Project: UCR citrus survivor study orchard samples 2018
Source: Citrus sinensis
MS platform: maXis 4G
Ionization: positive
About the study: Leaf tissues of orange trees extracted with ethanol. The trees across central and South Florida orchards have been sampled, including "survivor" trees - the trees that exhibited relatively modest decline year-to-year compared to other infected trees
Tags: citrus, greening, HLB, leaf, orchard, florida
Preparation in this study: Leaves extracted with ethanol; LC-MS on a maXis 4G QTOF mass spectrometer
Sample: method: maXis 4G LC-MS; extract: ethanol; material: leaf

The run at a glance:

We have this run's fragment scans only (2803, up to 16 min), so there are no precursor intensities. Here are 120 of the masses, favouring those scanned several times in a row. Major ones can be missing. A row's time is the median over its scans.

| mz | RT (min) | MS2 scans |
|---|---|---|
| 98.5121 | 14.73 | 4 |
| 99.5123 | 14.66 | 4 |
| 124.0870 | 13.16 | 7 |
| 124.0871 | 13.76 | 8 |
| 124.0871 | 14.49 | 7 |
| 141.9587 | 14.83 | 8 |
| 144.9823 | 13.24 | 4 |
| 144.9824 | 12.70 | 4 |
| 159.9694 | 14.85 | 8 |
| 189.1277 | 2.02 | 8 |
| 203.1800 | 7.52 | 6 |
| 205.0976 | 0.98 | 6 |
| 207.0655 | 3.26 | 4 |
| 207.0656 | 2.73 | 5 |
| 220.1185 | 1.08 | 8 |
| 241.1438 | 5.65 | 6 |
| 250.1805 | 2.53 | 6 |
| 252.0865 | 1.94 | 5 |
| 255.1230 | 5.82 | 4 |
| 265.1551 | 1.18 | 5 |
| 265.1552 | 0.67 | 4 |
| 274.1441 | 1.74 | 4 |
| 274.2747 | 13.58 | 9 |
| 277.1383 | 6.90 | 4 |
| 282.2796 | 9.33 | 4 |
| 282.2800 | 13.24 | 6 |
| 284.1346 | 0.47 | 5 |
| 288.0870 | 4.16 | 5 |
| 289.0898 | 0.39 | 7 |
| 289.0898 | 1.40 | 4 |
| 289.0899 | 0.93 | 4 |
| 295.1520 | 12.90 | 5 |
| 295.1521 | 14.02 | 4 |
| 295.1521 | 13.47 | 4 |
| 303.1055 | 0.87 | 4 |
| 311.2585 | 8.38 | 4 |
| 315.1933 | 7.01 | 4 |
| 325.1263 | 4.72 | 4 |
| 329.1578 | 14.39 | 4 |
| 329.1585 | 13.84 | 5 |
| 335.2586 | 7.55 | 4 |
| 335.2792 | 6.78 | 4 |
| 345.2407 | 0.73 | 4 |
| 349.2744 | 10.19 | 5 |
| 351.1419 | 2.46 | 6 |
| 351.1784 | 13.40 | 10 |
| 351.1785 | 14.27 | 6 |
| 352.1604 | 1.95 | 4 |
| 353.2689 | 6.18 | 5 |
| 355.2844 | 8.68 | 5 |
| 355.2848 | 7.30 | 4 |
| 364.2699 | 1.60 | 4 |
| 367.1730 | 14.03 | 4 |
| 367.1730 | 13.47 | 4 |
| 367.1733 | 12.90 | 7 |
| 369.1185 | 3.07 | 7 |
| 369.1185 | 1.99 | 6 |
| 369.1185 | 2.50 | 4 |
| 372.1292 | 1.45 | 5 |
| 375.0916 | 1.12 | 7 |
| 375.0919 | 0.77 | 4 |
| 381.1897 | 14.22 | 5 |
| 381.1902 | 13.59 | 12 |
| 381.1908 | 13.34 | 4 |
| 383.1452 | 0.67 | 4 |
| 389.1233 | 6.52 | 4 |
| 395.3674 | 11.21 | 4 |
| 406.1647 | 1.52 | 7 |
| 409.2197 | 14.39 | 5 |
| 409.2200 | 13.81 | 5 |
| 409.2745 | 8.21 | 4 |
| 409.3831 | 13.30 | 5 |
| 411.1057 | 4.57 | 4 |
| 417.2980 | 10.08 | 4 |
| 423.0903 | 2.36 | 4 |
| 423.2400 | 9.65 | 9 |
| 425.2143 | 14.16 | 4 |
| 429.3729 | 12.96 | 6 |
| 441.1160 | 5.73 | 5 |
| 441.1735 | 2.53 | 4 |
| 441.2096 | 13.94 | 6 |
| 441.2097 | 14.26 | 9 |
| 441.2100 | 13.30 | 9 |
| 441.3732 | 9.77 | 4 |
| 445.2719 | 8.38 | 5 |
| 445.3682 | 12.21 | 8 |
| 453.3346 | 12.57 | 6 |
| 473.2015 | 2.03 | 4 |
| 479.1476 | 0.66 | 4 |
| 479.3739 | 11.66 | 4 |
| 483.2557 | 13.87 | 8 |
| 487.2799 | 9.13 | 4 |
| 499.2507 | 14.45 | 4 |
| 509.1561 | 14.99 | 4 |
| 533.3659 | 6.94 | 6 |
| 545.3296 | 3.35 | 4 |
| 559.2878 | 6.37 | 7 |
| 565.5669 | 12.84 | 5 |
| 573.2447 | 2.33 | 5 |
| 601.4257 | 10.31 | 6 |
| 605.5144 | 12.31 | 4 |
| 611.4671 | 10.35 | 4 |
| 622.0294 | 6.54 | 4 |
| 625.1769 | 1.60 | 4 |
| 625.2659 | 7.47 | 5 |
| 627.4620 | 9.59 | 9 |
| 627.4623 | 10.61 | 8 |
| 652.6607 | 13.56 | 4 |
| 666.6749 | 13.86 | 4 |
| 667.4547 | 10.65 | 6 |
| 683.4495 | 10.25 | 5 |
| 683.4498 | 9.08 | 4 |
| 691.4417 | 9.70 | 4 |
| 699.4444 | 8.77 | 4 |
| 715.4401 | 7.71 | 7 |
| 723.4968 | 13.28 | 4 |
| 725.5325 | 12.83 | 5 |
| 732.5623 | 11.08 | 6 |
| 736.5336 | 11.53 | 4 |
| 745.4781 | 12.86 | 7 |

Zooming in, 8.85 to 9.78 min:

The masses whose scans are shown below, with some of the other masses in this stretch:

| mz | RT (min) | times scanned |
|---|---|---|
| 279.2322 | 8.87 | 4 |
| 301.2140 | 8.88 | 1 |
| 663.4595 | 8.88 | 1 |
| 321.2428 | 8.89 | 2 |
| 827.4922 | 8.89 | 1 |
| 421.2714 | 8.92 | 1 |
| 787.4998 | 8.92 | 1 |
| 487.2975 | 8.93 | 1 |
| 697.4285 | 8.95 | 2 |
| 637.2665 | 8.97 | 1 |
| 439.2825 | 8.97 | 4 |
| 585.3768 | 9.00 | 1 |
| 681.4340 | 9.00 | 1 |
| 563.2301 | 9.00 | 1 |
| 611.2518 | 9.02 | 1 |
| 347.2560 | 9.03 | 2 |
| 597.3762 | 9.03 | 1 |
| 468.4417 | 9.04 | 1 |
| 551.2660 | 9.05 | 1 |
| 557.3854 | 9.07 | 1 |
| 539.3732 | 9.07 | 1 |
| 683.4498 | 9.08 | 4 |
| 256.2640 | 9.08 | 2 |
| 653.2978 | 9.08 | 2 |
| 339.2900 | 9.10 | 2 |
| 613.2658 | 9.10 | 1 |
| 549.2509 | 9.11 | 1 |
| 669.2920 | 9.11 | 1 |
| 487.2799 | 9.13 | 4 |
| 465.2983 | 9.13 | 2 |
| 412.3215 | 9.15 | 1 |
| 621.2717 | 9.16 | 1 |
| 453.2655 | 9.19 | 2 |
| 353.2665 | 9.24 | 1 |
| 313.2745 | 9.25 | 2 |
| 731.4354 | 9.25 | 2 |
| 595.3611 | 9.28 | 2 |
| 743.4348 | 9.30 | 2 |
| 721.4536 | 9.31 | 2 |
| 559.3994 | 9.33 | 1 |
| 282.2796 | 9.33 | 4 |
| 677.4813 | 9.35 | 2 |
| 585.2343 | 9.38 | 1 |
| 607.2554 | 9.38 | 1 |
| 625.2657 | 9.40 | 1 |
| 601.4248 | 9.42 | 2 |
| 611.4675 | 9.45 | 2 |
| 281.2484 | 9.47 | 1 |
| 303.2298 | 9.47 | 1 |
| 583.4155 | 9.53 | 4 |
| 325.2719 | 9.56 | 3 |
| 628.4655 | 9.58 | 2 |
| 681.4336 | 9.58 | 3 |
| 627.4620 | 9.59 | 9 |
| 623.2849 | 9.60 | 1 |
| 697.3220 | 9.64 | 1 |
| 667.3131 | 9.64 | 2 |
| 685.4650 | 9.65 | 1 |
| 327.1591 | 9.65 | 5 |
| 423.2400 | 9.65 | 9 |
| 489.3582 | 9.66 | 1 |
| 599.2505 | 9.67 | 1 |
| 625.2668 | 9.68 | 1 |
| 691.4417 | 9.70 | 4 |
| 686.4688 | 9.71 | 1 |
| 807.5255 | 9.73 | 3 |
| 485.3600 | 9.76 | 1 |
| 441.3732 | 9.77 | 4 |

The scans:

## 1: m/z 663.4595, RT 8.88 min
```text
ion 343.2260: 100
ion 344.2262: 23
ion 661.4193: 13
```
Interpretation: Tentative composition C40H64NaO6+.

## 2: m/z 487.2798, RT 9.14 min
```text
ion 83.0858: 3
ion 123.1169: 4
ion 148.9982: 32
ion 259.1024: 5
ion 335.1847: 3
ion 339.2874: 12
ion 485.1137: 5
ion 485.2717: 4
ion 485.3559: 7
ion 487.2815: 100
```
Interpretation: [M+Na]+ of C23H45O7P; a weak lead is CCCCCCCCC=CCCCCCCCC(=O)OCC(O)COP(=O)(O)OCC or something close to it. Class: Glycerophospholipids. This scan alone may not settle the call.
Possible structures for C23H45O7P [M+Na]+ (probability):
CCCCCCCCC=CCCCCCCCC(=O)OCC(O)COP(=O)(O)OCC (0.37)
CCCCCCCCC=CCCCCCCCC(=O)OCC(O)COP(=O)(OC)OC (0.20)
none of these (0.43)
Peak assignments:
m/z 487.2815 C23H45NaO7P+ (precursor)
m/z 339.2874 C19H40NaO3+
m/z 148.9982 C2H7NaO4P+
m/z 123.1169 C9H15+
m/z 83.0858 C6H11+

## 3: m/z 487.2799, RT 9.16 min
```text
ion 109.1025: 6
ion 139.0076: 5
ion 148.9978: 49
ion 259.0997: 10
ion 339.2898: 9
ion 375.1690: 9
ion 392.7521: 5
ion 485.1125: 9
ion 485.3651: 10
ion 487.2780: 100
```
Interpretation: Ion C23H45NaO7P+, likely [M+Na]+ of C23H45O7P; structure open. Class: Glycerophospholipids. This scan alone may not settle the call.
Possible structures for C23H45O7P [M+Na]+ (probability):
CCCCCCCCC=CCCCCCCCC(=O)OCC(O)COP(=O)(O)OCC (0.37)
CCCCCCCCC=CCCCCCCCC(=O)OCC(O)COP(=O)(OC)OC (0.20)
none of these (0.43)
Peak assignments:
m/z 487.2780 C23H45NaO7P+ (precursor)
m/z 339.2898 C21H39O3+
m/z 148.9978 C2H7NaO4P+

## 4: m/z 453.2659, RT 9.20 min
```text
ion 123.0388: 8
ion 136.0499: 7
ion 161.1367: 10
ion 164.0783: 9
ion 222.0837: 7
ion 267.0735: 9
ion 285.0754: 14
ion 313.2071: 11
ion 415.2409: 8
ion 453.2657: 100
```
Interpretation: Tentative composition C28H37O5+. This scan alone may not settle the call.

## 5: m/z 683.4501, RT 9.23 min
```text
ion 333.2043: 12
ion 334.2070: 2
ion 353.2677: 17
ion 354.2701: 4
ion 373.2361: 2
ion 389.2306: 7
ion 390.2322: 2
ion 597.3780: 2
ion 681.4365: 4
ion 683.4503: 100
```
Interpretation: Ion C39H64NaO8+, likely [M+Na]+ of C39H64O8; structure open.
Peak assignments:
m/z 683.4503 C39H64NaO8+ (precursor)
m/z 389.2306 C21H34NaO5+
m/z 373.2361 C21H34NaO4+
m/z 333.2043 C18H30NaO4+

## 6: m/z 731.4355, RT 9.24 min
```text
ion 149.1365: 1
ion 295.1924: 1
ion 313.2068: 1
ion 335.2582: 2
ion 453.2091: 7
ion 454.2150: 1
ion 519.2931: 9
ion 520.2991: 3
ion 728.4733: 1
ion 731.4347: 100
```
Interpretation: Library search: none. No formula scored well.

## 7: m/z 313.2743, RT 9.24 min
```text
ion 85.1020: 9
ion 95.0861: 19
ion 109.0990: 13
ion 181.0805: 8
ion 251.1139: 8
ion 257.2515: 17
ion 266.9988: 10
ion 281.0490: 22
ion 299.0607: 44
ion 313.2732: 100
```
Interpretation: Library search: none. No formula scored well. Fragments with one fitting formula: 95.0861 C7H11+.

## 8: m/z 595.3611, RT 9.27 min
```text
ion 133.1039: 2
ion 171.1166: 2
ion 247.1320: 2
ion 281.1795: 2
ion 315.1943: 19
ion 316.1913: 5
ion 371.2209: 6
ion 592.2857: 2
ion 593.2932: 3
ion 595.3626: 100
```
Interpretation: Tentative composition C34H52NaO7+.
Possible structures for C34H52O7 [M+Na]+ (probability):
CC(=O)OC1CC2C(C)(CCC(OC(C)=O)C2(C)C)C2=C1C1(C)C(O)CC(C(C)CCC=C(C)C(=O)O)C1(C)CC2 (0.10)
CC(=O)OC1CCC2(C)C3=C(C(O)CC2C1(C)C)C1(C)C(OC(C)=O)CC(C(C)CCC=C(C)C(=O)O)C1(C)CC3 (0.04)
none of these (0.86)
Peak assignments:
m/z 595.3626 C34H52NaO7+ (precursor)
m/z 315.1943 C18H28NaO3+
m/z 171.1166 C13H15+

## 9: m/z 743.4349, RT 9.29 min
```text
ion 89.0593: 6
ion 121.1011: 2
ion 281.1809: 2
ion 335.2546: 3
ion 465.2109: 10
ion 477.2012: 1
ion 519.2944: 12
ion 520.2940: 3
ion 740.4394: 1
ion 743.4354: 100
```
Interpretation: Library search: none. No formula scored well. Fragments with one fitting formula: 121.1011 C9H13+, 89.0593 C4H9O2+. Commonly read as 89.0593 (polyethylene glycol unit), though other structures fit.

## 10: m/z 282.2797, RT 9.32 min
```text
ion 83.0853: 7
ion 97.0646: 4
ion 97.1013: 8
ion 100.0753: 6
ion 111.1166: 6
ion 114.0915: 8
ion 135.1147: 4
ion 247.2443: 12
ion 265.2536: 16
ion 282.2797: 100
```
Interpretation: Tentatively the lipid FA 18:1 amide (C18H35NO, [M+H]+).
Peak assignments:
m/z 282.2797 C18H36NO+ (precursor)
m/z 265.2536 C18H33O+ loss of NH3
m/z 114.0915 C6H12NO+
m/z 111.1166 C8H15+
m/z 100.0753 C5H10NO+
m/z 97.1013 C7H13+
m/z 97.0646 C6H9O+
m/z 83.0853 C6H11+

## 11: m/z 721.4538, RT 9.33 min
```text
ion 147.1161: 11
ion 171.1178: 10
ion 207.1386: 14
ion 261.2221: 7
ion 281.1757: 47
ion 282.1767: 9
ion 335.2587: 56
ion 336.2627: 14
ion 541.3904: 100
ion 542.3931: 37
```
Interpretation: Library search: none. No formula scored well. Mass differences fit C6H12O6 to 541.3904.

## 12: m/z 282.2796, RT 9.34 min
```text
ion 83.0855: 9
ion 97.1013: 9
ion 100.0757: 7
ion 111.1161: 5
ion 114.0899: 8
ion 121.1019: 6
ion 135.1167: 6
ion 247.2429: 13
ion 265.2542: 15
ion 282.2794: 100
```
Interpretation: Ion C18H36NO+, likely [M+H]+ of C18H35NO; structure open.
Peak assignments:
m/z 282.2794 C18H36NO+ (precursor)
m/z 247.2429 C18H31+ loss of H2O + NH3
m/z 135.1167 C10H15+
m/z 121.1019 C9H13+
m/z 111.1161 C8H15+
m/z 100.0757 C5H10NO+
m/z 97.1013 C7H13+
m/z 83.0855 C6H11+

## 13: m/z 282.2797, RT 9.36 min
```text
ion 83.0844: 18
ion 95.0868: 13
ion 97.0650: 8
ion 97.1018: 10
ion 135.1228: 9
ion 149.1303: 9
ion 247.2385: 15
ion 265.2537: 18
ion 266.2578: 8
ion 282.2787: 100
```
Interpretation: Ion formula C18H36NO+; adduct and structure open.

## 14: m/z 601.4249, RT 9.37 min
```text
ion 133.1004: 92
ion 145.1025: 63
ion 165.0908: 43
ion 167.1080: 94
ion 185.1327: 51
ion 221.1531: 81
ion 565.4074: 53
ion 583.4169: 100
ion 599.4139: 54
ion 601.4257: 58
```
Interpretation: Ion formula C40H57O4+; adduct and structure open.

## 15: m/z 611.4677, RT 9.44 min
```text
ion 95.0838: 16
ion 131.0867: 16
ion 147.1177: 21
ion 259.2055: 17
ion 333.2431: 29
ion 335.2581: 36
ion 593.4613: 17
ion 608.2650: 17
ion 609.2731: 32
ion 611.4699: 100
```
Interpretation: Tentative composition C39H63O5+.

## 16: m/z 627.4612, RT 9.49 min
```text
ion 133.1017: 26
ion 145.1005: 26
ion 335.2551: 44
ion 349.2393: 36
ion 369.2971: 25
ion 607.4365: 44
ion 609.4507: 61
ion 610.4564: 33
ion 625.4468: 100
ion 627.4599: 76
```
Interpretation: Tentative composition C39H63O6+. This scan alone may not settle the call.

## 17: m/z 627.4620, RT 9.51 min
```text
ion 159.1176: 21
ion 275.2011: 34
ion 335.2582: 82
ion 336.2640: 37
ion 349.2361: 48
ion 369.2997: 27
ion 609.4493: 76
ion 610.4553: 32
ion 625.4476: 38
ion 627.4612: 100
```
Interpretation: Tentative composition C39H63O6+.

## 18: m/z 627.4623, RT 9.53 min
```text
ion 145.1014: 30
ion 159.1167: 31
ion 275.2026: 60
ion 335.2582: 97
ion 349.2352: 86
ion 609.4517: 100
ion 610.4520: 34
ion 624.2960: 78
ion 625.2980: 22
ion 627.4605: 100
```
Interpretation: Ion formula C39H63O6+; adduct and structure open.

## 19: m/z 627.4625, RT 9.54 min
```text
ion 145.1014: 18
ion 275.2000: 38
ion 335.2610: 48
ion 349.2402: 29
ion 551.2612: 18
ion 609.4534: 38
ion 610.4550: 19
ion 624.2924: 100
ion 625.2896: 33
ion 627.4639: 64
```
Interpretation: Tentative composition C39H63O6+.

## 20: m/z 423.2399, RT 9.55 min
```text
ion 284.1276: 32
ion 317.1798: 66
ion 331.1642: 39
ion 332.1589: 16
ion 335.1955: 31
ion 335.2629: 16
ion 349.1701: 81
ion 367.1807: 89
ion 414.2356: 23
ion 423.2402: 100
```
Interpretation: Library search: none. No formula scored well.

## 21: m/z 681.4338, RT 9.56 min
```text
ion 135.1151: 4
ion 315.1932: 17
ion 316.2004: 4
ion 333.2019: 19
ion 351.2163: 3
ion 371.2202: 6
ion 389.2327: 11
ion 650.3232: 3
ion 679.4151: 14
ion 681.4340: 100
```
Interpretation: Tentative composition C39H62NaO8+. This scan alone may not settle the call.

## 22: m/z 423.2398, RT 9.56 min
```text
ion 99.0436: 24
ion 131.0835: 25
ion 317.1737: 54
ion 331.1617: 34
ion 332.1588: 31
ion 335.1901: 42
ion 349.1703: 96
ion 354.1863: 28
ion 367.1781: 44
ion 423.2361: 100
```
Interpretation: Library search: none. No formula scored well. Mass differences fit C4H8 to 367.1781.

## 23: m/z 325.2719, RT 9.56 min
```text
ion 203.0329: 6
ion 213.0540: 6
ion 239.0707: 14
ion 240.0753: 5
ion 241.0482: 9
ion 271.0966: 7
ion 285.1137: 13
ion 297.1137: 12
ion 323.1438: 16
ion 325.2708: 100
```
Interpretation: Tentative composition C18H38NaO3+. This ion alone may not settle the call.

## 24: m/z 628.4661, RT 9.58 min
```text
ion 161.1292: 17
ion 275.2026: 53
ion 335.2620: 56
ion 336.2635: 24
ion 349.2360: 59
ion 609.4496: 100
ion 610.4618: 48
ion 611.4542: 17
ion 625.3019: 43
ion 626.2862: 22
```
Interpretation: Tentative composition C39H63O6+. The selected precursor is its M+1 isotope peak.

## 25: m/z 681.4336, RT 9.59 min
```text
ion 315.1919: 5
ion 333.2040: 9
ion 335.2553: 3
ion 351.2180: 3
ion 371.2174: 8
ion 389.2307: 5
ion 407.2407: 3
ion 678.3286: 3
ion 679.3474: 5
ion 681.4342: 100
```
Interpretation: Tentative composition C39H62NaO8+.

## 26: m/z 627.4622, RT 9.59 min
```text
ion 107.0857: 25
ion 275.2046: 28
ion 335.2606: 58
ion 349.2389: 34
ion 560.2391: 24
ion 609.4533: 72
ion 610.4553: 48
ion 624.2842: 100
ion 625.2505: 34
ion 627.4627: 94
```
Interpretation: Tentative composition C39H63O6+.

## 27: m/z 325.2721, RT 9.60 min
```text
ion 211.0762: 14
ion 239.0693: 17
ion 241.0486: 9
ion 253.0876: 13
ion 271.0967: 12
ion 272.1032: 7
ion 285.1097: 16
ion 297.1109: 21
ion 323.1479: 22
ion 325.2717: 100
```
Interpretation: Tentative composition C18H38NaO3+. This ion alone may not settle the call. Some main peaks are unassigned, so the spectrum may be mixed.

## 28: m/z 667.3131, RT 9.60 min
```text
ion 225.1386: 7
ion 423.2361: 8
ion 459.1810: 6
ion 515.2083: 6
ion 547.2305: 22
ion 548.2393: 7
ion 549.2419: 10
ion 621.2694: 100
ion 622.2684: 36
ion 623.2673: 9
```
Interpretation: Tentative composition C38H43N4O7+. Class: Tetrapyrroles and derivatives.
Possible structures for C38H42N4O7 [M+H]+ (probability):
CCOC(=O)CC(O)=c1c(C)c2[nH]c1=CC1=NC(=CC3=NC(=CC4=NC(=C2)C(C)=C4CCC(=O)OC)C(CCC(=O)OC)=C3C)C(C)=C1C (0.14)
C=Cc1c2[nH]c(c1C)C=C1N=C(C(=C(O)C(=O)OC)C3=NC(=CC4=NC(=C2)C(C)=C4CC)C(C)=C3C(=O)OC)C(CCC(=O)OCC)C1C (0.05)
none of these (0.81)
Peak assignments:
m/z 622.2684 C37H38N2O7+•
m/z 621.2694 C36H37N4O6+ loss of C2H6O
m/z 548.2393 C30H34N3O7+
m/z 547.2305 C30H33N3O7+•
m/z 515.2083 C31H31O7+
m/z 225.1386 C15H17N2+

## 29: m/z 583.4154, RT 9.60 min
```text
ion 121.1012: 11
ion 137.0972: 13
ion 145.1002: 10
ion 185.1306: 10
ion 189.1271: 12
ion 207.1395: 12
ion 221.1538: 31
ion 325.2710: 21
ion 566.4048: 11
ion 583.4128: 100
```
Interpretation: Tentative composition C40H55O3+.

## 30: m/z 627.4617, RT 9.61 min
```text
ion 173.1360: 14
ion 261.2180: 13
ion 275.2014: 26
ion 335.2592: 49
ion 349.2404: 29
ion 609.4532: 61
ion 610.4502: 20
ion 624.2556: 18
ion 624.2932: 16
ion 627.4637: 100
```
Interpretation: Tentative composition C39H63O6+.

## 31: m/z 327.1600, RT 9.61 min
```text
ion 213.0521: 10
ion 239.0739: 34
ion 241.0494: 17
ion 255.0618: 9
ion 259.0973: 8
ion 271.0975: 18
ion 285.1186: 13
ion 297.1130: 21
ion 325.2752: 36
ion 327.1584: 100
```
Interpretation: Ion formula C20H23O4+; adduct and structure open. This scan alone may not settle the call.

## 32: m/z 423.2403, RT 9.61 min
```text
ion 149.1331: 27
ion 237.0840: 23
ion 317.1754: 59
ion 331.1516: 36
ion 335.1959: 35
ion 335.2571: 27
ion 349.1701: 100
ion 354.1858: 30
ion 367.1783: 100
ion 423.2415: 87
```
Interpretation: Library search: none. No formula scored well. Mass differences fit C4H8 to 367.1783. Fragments with one fitting formula: 149.1331 C11H17+.

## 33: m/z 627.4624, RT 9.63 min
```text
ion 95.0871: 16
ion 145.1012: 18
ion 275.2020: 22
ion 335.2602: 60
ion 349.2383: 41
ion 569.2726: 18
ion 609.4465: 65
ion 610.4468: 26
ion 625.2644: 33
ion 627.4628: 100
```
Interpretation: Tentative composition C39H63O6+.

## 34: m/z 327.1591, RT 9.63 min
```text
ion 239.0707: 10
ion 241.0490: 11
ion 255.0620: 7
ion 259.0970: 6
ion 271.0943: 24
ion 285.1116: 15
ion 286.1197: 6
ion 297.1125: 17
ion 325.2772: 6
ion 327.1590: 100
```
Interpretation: Ion C20H23O4+, likely [M+H]+ of C20H22O4; structure open.
Possible structures for C20H22O4 [M+H]+ (probability):
Dentatin, C=CC(C)(C)c1c2c(c(OC)c3ccc(=O)oc13)C=CC(C)(C)O2 (0.29)
C=CC(C)(C)c1c(OC)c2c(c3ccc(=O)oc13)OC(C)(C)C=C2 (0.17)
none of these (0.54)
Peak assignments:
m/z 327.1590 C20H23O4+ (precursor)
m/z 297.1125 C18H17O4+ loss of C2H6
m/z 286.1197 C17H18O4+•
m/z 285.1116 C17H17O4+ loss of C3H6
m/z 259.0970 C15H15O4+ loss of C5H8
m/z 241.0490 C14H9O4+ loss of C6H14
m/z 239.0707 C15H11O3+ loss of C5H12O

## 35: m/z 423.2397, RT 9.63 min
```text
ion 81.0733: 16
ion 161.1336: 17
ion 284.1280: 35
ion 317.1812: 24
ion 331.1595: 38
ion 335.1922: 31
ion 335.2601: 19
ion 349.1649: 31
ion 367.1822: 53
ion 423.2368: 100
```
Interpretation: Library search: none. No formula scored well.

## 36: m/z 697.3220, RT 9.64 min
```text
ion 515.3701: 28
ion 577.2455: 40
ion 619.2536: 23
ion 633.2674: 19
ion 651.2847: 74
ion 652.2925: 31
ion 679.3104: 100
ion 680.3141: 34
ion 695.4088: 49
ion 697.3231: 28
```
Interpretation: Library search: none. No formula scored well. Mass differences fit H2O to 679.3104.

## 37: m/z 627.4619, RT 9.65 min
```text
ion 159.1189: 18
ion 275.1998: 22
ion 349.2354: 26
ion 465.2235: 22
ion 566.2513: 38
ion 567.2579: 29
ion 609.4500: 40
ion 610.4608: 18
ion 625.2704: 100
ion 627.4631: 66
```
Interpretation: Tentative composition C39H63O6+. This scan alone may not settle the call. Some main peaks are unassigned, so the spectrum may be mixed.

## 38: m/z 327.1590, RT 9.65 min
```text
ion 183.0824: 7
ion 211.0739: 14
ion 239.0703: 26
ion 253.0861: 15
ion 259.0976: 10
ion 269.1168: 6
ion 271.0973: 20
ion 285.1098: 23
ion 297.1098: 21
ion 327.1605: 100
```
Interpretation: Ion C20H23O4+, likely [M+H]+ of C20H22O4; structure open.

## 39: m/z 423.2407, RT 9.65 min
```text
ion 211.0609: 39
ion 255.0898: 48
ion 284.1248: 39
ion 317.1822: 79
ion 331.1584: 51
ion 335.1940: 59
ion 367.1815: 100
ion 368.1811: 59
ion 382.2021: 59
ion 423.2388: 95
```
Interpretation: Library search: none. No formula scored well.

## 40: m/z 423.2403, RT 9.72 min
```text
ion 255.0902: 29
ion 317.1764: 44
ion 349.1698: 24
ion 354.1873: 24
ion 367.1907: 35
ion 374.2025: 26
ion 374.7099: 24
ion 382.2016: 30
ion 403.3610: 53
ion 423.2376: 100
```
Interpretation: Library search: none. No formula scored well.

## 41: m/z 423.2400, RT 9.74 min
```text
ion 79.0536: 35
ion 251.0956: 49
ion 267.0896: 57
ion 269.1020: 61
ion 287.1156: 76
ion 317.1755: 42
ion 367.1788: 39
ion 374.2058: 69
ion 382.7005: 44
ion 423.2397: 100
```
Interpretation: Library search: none. No formula scored well.

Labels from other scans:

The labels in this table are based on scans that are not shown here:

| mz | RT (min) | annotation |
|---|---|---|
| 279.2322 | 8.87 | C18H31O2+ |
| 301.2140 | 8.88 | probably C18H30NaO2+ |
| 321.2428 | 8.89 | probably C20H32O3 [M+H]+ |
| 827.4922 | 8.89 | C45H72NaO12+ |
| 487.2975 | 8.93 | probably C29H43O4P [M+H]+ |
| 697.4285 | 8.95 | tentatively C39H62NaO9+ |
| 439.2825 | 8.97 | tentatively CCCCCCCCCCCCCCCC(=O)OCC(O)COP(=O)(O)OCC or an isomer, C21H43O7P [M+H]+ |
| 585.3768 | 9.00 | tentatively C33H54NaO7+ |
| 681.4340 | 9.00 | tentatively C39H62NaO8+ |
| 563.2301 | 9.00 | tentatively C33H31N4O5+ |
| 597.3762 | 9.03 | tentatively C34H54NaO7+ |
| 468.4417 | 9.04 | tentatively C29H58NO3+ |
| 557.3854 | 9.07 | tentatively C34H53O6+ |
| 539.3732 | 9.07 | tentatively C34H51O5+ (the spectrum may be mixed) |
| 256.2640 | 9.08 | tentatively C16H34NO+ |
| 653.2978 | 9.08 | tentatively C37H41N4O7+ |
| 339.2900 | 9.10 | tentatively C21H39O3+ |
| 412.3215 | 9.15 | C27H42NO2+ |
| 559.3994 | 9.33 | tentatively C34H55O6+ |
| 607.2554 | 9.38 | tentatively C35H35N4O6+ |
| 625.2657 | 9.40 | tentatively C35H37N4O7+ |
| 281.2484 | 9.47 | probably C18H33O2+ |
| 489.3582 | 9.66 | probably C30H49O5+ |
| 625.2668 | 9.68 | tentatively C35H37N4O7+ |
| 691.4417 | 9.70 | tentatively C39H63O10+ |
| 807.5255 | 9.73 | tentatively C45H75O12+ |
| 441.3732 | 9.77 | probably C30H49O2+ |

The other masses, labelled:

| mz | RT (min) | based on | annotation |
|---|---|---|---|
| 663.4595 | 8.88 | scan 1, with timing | probably [2M+Na]+ of the molecule that gives 321.2428 (C20H32O3) |
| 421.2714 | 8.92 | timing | probably [M+H-H2O]+ of the molecule that gives 439.2825 (tentatively CCCCCCCCCCCCCCCC(=O)OCC(O)COP(=O)(O)OCC or an isomer) |
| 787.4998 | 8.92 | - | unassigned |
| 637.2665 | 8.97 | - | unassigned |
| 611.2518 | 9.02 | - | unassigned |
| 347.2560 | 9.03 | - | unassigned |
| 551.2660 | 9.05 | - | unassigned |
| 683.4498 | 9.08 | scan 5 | probably C39H64O8 [M+Na]+ |
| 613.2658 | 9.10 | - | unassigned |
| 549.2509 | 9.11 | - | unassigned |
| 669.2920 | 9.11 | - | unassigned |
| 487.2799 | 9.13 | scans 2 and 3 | tentatively CCCCCCCCC=CCCCCCCCC(=O)OCC(O)COP(=O)(O)OCC or an isomer, C23H45O7P [M+Na]+ |
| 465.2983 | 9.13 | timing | probably [M+H]+ of the molecule that gives 487.2799 (tentatively CCCCCCCCC=CCCCCCCCC(=O)OCC(O)COP(=O)(O)OCC or an isomer) |
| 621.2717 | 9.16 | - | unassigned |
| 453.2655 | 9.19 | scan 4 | tentatively C28H37O5+ |
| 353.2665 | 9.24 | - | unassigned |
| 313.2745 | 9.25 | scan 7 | unassigned |
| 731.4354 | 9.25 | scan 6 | unassigned |
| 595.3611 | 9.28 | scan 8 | tentatively C34H52NaO7+ |
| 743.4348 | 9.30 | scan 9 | unassigned |
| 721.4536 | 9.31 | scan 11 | unassigned |
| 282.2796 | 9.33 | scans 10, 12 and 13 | tentatively FA 18:1 amide, C18H35NO [M+H]+, usually a lab contaminant |
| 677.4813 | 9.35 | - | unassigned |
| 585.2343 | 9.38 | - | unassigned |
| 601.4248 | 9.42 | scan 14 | probably C40H57O4+ |
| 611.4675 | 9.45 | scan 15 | tentatively C39H63O5+ |
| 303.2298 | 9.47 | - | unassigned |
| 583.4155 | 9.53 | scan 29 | tentatively C40H55O3+ |
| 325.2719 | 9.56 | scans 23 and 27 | tentatively C18H38NaO3+ |
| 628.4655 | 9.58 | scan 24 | perhaps an isotope peak of C39H63O6+ |
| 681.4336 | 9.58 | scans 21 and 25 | tentatively C39H62NaO8+ |
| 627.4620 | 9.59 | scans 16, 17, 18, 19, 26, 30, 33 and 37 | tentatively C39H63O6+ |
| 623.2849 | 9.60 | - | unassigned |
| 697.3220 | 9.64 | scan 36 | unassigned |
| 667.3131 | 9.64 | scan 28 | tentatively C38H43N4O7+ |
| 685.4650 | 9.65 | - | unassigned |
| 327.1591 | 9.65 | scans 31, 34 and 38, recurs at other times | probably C20H22O4 [M+H]+ (perhaps background, or a peak's tail) |
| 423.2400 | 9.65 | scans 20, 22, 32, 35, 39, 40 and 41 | unassigned |
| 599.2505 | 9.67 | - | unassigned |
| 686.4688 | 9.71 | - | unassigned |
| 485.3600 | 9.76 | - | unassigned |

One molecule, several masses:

- At 8.89 min, 2 masses probably come from one molecule, C20H32O3: 321.2428 [M+H]+ and 663.4595 [2M+Na]+.
- At 8.97 min, 2 masses probably come from one molecule, tentatively CCCCCCCCCCCCCCCC(=O)OCC(O)COP(=O)(O)OCC or an isomer (C21H43O7P): 439.2825 [M+H]+ and 421.2714 [M+H-H2O]+.
- At 9.13 min, 2 masses probably come from one molecule, tentatively CCCCCCCCC=CCCCCCCCC(=O)OCC(O)COP(=O)(O)OCC or an isomer (C23H45O7P): 487.2799 [M+Na]+ and 465.2983 [M+H]+.